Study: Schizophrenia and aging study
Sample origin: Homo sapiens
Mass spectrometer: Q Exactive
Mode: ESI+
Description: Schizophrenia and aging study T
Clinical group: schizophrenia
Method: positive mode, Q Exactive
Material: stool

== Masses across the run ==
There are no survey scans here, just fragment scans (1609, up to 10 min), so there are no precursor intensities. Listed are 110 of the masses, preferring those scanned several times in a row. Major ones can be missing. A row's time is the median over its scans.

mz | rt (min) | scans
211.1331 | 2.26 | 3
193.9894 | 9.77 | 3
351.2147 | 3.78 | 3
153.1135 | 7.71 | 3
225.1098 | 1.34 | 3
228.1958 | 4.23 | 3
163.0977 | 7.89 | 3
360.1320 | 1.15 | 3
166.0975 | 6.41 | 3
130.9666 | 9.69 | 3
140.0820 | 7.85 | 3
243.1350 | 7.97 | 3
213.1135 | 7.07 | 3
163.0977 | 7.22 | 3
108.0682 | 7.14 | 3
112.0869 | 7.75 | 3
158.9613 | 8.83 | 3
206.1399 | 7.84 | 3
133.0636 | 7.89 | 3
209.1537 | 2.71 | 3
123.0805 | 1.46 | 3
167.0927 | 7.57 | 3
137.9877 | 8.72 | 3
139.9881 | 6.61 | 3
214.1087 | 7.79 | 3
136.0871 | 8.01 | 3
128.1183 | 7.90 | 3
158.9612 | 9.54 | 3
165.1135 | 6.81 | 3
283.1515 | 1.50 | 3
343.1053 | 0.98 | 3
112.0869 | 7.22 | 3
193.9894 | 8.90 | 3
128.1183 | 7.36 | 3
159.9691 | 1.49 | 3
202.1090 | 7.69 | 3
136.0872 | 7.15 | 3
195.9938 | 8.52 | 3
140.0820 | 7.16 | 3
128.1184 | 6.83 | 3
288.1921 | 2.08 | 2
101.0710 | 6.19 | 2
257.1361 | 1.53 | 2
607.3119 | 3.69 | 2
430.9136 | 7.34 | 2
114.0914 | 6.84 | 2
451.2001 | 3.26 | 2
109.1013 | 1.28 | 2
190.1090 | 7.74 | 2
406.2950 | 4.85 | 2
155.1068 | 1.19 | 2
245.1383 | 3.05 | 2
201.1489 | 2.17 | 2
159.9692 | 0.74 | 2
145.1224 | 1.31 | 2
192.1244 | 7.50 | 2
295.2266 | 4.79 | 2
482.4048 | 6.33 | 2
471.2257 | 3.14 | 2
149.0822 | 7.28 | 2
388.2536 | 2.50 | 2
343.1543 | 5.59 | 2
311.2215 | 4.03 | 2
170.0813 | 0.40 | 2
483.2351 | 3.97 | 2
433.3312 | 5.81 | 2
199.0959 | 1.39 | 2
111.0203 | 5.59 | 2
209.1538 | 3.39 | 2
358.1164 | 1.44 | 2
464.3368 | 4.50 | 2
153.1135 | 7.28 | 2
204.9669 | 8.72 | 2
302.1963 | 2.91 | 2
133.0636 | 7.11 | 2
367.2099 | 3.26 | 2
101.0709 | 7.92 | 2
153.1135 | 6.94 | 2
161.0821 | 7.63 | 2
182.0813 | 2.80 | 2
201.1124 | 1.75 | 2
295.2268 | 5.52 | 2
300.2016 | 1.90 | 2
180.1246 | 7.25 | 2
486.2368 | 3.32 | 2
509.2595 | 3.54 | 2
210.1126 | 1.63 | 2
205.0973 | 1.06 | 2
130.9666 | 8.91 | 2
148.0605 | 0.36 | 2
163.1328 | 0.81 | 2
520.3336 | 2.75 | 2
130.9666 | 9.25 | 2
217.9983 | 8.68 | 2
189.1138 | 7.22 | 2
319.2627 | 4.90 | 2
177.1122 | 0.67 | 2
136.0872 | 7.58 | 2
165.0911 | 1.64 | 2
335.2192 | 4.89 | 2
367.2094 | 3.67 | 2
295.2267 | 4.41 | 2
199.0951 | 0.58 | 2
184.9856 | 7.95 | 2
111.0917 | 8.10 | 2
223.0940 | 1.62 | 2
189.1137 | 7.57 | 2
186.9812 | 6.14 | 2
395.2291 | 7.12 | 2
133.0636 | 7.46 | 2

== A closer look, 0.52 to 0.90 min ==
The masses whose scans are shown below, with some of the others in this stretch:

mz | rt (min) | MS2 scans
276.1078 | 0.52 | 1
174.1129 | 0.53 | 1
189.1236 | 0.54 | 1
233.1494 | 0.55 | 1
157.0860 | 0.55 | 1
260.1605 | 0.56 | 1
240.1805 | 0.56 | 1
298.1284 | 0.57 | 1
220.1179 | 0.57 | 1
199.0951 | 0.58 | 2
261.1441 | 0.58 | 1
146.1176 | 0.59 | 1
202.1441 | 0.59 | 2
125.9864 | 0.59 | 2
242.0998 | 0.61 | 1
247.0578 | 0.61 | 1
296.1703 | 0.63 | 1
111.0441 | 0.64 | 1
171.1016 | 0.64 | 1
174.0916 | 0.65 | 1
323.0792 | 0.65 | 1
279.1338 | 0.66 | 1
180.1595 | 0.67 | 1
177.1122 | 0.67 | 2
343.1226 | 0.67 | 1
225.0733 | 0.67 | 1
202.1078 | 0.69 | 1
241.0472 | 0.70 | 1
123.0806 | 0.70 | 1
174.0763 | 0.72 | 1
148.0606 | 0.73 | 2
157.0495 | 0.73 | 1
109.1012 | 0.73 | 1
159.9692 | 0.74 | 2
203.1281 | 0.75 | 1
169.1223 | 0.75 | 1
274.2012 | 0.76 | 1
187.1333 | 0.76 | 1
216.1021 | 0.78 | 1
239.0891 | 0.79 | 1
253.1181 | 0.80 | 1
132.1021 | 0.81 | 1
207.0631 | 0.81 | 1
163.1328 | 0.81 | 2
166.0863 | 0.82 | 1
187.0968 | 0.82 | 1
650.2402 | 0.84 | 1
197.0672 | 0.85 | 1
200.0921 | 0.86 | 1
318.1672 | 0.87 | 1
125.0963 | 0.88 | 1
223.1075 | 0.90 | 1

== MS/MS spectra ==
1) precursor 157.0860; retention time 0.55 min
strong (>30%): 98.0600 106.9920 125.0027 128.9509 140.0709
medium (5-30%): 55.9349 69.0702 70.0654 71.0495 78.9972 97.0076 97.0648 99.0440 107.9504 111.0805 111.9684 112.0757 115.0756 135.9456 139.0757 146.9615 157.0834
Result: Neutral losses: H2O to 139.0757, CH2O2 to 111.0805, C2H4O2 to 97.0648. Fragments with one fitting formula: 112.0757 C6H10NO+, 111.0805 C7H11O+, 99.0440 C5H7O2+, 98.0600 C5H8NO+, 97.0648 C6H9O+. Formula: undetermined. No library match.

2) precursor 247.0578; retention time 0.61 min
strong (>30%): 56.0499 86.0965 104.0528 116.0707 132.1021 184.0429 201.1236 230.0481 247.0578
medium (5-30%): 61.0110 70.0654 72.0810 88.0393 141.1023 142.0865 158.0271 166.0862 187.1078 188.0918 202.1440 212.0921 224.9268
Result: Fragments with one fitting formula: 116.0707 C5H10NO2+, 88.0393 C3H6NO2+, 86.0965 C5H12N+, 70.0654 C4H8N+, 56.0499 C3H6N+. Possible markers: 86.0965 (leucine or isoleucine immonium), 70.0654 (proline immonium). Formula: undetermined. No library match.

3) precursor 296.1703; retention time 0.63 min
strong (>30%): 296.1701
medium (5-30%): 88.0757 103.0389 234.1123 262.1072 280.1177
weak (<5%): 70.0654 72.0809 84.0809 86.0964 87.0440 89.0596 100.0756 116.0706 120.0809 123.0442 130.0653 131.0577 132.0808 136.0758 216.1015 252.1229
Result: Composition C12H26NO7+; not identified further. This scan alone may not settle the call. (p = 0.91)

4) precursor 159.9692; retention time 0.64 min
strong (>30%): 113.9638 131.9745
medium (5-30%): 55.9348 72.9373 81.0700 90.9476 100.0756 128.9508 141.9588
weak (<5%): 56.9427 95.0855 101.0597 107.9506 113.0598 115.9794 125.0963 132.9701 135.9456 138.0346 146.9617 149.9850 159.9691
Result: Reads as inorganic or metal-containing ion. (p = 0.80)

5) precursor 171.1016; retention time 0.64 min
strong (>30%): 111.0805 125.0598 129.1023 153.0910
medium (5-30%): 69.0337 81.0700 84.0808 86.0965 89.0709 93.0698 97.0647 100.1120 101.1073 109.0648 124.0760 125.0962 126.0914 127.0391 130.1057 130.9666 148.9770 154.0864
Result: Neutral losses: H2O to 153.0910, CH2O2 to 125.0962, C2H6O to 125.0598, C2H4O2 to 111.0805. Fragments with one fitting formula: 153.0910 C9H13O2+, 129.1023 C6H13N2O+, 126.0914 C7H12NO+, 125.0598 C7H9O2+, 111.0805 C7H11O+. Formula: undetermined. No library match.

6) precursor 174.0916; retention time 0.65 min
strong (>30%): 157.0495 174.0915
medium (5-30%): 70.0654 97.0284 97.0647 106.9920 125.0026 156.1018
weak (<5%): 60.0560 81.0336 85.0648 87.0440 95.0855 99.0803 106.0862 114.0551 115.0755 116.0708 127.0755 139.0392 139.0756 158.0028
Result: Tentative composition C11H12NO+. This scan alone may not settle the call.

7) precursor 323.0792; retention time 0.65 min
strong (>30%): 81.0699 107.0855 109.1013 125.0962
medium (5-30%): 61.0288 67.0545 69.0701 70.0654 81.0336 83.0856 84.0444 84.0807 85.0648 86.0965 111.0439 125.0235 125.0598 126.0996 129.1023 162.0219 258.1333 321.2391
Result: Fragments with one fitting formula: 125.0962 C8H13O+, 109.1013 C8H13+, 107.0855 C8H11+, 81.0699 C6H9+, 67.0545 C5H7+. Tentative formulas, best first: C15H16ClN2O4+, score 0.39. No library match.

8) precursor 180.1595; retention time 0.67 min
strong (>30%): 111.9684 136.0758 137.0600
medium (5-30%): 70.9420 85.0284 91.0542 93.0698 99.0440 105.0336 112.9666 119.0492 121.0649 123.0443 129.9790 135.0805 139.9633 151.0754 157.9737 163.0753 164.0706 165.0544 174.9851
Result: Reads as inorganic or metal-containing ion. This scan alone may not settle the call. (p = 0.78)

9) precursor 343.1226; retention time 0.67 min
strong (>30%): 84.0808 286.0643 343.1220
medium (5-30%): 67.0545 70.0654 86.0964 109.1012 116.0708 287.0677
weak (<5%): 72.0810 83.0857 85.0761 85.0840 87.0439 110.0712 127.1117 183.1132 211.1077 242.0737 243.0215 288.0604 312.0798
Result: Fragment formulas: 286.0643 C14H12N3O2S+, 109.1012 C8H13+, 84.0808 C5H10N+, 70.0654 C4H8N+. C17H19N4O2S+; most likely C17H18N4O2S as [M+H]+. No structure assigned. (p = 0.76).
Structure candidates for C17H18N4O2S [M+H]+, most likely first: CN1CCN(C2=Nc3ccccc3Nc3sc(C(=O)O)cc32)CC1 (43%); something else (57%)

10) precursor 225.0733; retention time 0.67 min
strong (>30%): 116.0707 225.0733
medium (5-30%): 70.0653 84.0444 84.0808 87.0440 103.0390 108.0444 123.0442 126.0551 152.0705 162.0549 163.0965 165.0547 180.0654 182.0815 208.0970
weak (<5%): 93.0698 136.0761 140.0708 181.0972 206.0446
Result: Fragments with one fitting formula: 116.0707 C5H10NO2+, 108.0444 C6H6NO+, 87.0440 C4H7O2+, 84.0444 C4H6NO+, 70.0653 C4H8N+. Possible markers: 84.0444 (glutamate or glutamine fragment), 70.0653 (proline immonium). Formula: undetermined. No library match.

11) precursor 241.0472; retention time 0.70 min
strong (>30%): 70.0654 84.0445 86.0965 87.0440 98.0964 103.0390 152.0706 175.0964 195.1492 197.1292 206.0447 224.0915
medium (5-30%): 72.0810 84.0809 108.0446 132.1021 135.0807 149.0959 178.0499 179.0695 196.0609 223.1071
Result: Fragments with one fitting formula: 103.0390 C4H7O3+, 87.0440 C4H7O2+, 86.0965 C5H12N+, 84.0445 C4H6NO+, 70.0654 C4H8N+. Possible markers: 86.0965 (leucine or isoleucine immonium), 84.0445 (glutamate or glutamine fragment), 70.0654 (proline immonium). Formula: undetermined. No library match.

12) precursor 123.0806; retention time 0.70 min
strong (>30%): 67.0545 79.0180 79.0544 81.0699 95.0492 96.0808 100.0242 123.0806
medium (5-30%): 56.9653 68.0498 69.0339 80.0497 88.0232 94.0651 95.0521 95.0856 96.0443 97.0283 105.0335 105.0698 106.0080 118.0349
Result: Neutral losses: H2O to 105.0698, CO to 95.0856, C2H4 to 95.0492, C2H2O to 81.0699. Fragment formulas: 95.0492 C6H7O+, 79.0180 C5H3O+. C8H11O+; most likely C8H10O as [M+H]+. No structure assigned.

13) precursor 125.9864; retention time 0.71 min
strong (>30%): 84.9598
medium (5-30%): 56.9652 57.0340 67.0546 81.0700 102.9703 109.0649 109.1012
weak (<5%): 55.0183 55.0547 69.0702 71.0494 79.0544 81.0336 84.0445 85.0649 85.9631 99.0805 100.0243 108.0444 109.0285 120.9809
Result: Probably not a sample metabolite as such: calcium adduct ion, CaC3H4NO2+. (p = 0.65)

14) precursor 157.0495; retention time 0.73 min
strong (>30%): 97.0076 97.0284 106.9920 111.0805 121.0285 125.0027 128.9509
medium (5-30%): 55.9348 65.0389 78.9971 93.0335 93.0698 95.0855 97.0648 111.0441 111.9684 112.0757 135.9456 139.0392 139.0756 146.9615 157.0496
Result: Neutral losses: H2O to 139.0392, 2 H2O to 121.0285, C2H4O2 to 97.0284, CH2O2 + H2O to 93.0335. Assigned ions: 121.0285 C7H5O2+, 97.0284 C5H5O2+. C7H9O4+; most likely C7H8O4 as [M+H]+. No structure assigned. Much of the strong signal is not assigned to this ion.

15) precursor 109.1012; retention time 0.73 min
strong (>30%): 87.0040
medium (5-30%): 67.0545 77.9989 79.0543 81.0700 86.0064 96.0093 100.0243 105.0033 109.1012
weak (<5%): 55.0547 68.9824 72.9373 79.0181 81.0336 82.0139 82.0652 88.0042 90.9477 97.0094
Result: Neutral losses: C3H6 to 67.0545. Composition C8H13+; not identified further. Possibly formed in the source. Much of the strong signal is not assigned to this ion.

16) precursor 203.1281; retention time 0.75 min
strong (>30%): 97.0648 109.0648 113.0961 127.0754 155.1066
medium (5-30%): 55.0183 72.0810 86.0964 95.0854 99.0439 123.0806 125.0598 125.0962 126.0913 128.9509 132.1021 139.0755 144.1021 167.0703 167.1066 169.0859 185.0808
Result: Neutral losses: 2 H2O to 167.1066. Fragments with one fitting formula: 155.1066 C9H15O2+, 132.1021 C6H14NO2+, 127.0754 C7H11O2+, 113.0961 C7H13O+, 97.0648 C6H9O+. Formula: undetermined. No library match.

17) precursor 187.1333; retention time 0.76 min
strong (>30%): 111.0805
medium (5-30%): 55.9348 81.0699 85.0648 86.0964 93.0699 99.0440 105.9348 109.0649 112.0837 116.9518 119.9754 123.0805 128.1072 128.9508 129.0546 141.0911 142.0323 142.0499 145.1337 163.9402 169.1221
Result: Neutral losses: H2O to 169.1221. Fragments with one fitting formula: 169.1221 C10H17O2+, 145.1337 C7H17N2O+, 128.1072 C7H14NO+, 111.0805 C7H11O+, 99.0440 C5H7O2+. Formula: undetermined. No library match.

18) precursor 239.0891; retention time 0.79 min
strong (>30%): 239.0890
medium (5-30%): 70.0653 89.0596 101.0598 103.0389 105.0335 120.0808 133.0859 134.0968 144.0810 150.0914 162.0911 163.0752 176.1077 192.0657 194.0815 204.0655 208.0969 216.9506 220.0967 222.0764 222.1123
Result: Fragments with one fitting formula: 162.0911 C10H12NO+, 144.0810 C10H10N+, 120.0808 C8H10N+, 103.0389 C4H7O3+, 89.0596 C4H9O2+. Possible markers: 120.0808 (phenylalanine immonium), 89.0596 (polyethylene glycol unit). Formula: undetermined. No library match.

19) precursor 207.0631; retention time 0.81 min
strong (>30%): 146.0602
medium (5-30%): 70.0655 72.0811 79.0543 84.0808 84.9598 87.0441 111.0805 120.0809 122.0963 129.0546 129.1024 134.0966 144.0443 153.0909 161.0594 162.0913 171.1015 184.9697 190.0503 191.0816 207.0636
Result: Fragments with one fitting formula: 129.0546 C6H9O3+, 111.0805 C7H11O+, 87.0441 C4H7O2+, 72.0811 C4H10N+, 70.0655 C4H8N+. Formula: undetermined. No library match.

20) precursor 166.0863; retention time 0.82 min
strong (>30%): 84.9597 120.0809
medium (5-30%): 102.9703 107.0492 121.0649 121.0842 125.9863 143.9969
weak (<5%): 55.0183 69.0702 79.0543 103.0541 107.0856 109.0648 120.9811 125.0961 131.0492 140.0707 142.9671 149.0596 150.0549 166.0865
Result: Neutral losses: CH3NO to 121.0649, CH2O2 to 120.0809. Peaks explained: 149.0596 C9H9O2+, 121.0649 C8H9O+, 120.0809 C8H10N+, 107.0492 C7H7O+. [M+H]+ of C9H11NO2, probably Phenylalanine, NC(Cc1ccccc1)C(=O)O. Much of the strong signal is not assigned to this ion.

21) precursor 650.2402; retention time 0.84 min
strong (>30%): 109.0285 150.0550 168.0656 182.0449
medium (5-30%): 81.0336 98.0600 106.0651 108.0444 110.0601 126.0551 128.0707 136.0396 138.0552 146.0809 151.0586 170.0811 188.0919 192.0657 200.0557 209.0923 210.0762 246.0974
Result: Fragments with one fitting formula: 168.0656 C8H10NO3+, 138.0552 C7H8NO2+, 126.0551 C6H8NO2+, 109.0285 C6H5O2+, 106.0651 C7H8N+. Tentative formulas, best first: C26H40N3O16+, score 0.31. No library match.

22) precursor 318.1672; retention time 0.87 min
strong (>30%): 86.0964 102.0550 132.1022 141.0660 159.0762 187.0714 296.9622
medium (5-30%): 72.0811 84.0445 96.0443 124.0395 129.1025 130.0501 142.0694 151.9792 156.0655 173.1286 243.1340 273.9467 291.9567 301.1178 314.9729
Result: Peaks explained: 159.0762 C6H11N2O3+, 141.0660 C6H9N2O2+, 86.0964 C5H12N+. [M+H]+ of C13H23N3O6; a weak lead is Gly-Glu-Leu, CC(C)CC(NC(=O)C(CCC(=O)O)NC(=O)CN)C(=O)O or something close to it. (p = 0.50). Likely class: Carboxylic acids and derivatives.
Structure candidates for C13H23N3O6 [M+H]+, most likely first: Gly-Glu-Leu, CC(C)CC(NC(=O)C(CCC(=O)O)NC(=O)CN)C(=O)O (33%); Gly-Glu-Ile, CCC(C)C(NC(=O)C(CCC(=O)O)NC(=O)CN)C(=O)O (9%); something else (58%)

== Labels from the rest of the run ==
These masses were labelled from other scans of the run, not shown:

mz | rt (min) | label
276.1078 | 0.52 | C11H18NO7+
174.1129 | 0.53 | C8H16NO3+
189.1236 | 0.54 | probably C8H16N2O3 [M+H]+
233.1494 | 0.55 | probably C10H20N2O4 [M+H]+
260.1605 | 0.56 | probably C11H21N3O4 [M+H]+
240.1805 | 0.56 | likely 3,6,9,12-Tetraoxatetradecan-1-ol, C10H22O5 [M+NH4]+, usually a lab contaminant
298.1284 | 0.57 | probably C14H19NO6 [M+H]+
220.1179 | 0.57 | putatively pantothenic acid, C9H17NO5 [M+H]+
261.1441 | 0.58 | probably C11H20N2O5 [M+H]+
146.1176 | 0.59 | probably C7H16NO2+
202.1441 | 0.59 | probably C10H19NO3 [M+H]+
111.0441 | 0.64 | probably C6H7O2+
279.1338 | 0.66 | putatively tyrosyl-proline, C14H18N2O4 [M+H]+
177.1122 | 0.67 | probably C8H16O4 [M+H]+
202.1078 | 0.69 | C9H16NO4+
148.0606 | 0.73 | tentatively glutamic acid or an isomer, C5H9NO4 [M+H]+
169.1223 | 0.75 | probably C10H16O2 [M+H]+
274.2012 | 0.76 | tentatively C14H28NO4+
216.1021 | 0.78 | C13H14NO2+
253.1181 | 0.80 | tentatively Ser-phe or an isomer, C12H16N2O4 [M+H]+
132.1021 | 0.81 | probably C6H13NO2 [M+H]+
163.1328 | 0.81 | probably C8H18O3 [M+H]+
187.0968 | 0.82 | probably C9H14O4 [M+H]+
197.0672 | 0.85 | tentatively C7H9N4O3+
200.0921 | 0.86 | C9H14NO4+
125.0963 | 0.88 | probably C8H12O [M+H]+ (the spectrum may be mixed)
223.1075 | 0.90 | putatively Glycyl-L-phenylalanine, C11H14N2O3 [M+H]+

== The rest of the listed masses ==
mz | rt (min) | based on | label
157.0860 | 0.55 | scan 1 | unknown
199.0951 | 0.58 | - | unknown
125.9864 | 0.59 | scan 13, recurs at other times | probably a calcium adduct ion (perhaps background, or a peak's tail)
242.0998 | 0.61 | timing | probably [M+Na]+ of the molecule that gives 220.1179 (putatively pantothenic acid)
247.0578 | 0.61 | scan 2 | unknown
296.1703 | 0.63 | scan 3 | probably C12H26NO7+
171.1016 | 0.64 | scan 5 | unknown
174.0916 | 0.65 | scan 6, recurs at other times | tentatively C11H12NO+ (perhaps background, or a peak's tail)
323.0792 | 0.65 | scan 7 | unknown
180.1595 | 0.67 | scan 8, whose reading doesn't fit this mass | unknown
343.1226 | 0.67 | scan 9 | probably C17H18N4O2S [M+H]+
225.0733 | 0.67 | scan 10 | unknown
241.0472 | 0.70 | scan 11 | unknown
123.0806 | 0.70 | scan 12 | probably C8H10O [M+H]+
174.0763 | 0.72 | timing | probably [M+NH4]+ of the molecule that gives 157.0495 (C7H8O4)
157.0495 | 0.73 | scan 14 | probably C7H8O4 [M+H]+ (the spectrum may be mixed)
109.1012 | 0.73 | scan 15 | probably C8H13+ (the spectrum may be mixed)
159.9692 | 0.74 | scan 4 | probably an inorganic or metal-containing ion
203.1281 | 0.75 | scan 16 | unknown
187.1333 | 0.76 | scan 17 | unknown
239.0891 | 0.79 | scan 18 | unknown
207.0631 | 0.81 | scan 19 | unknown
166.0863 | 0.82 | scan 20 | likely Phenylalanine, C9H11NO2 [M+H]+ (the spectrum may be mixed)
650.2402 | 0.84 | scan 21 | unknown
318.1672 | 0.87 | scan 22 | tentatively Gly-Glu-Leu or an isomer, C13H23N3O6 [M+H]+

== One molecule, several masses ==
- At 0.57 min, 2 masses probably come from one molecule, putatively pantothenic acid (C9H17NO5): 220.1179 [M+H]+ and 242.0998 [M+Na]+.
- At 0.73 min, 2 masses probably come from one molecule, C7H8O4: 157.0495 [M+H]+ and 174.0763 [M+NH4]+.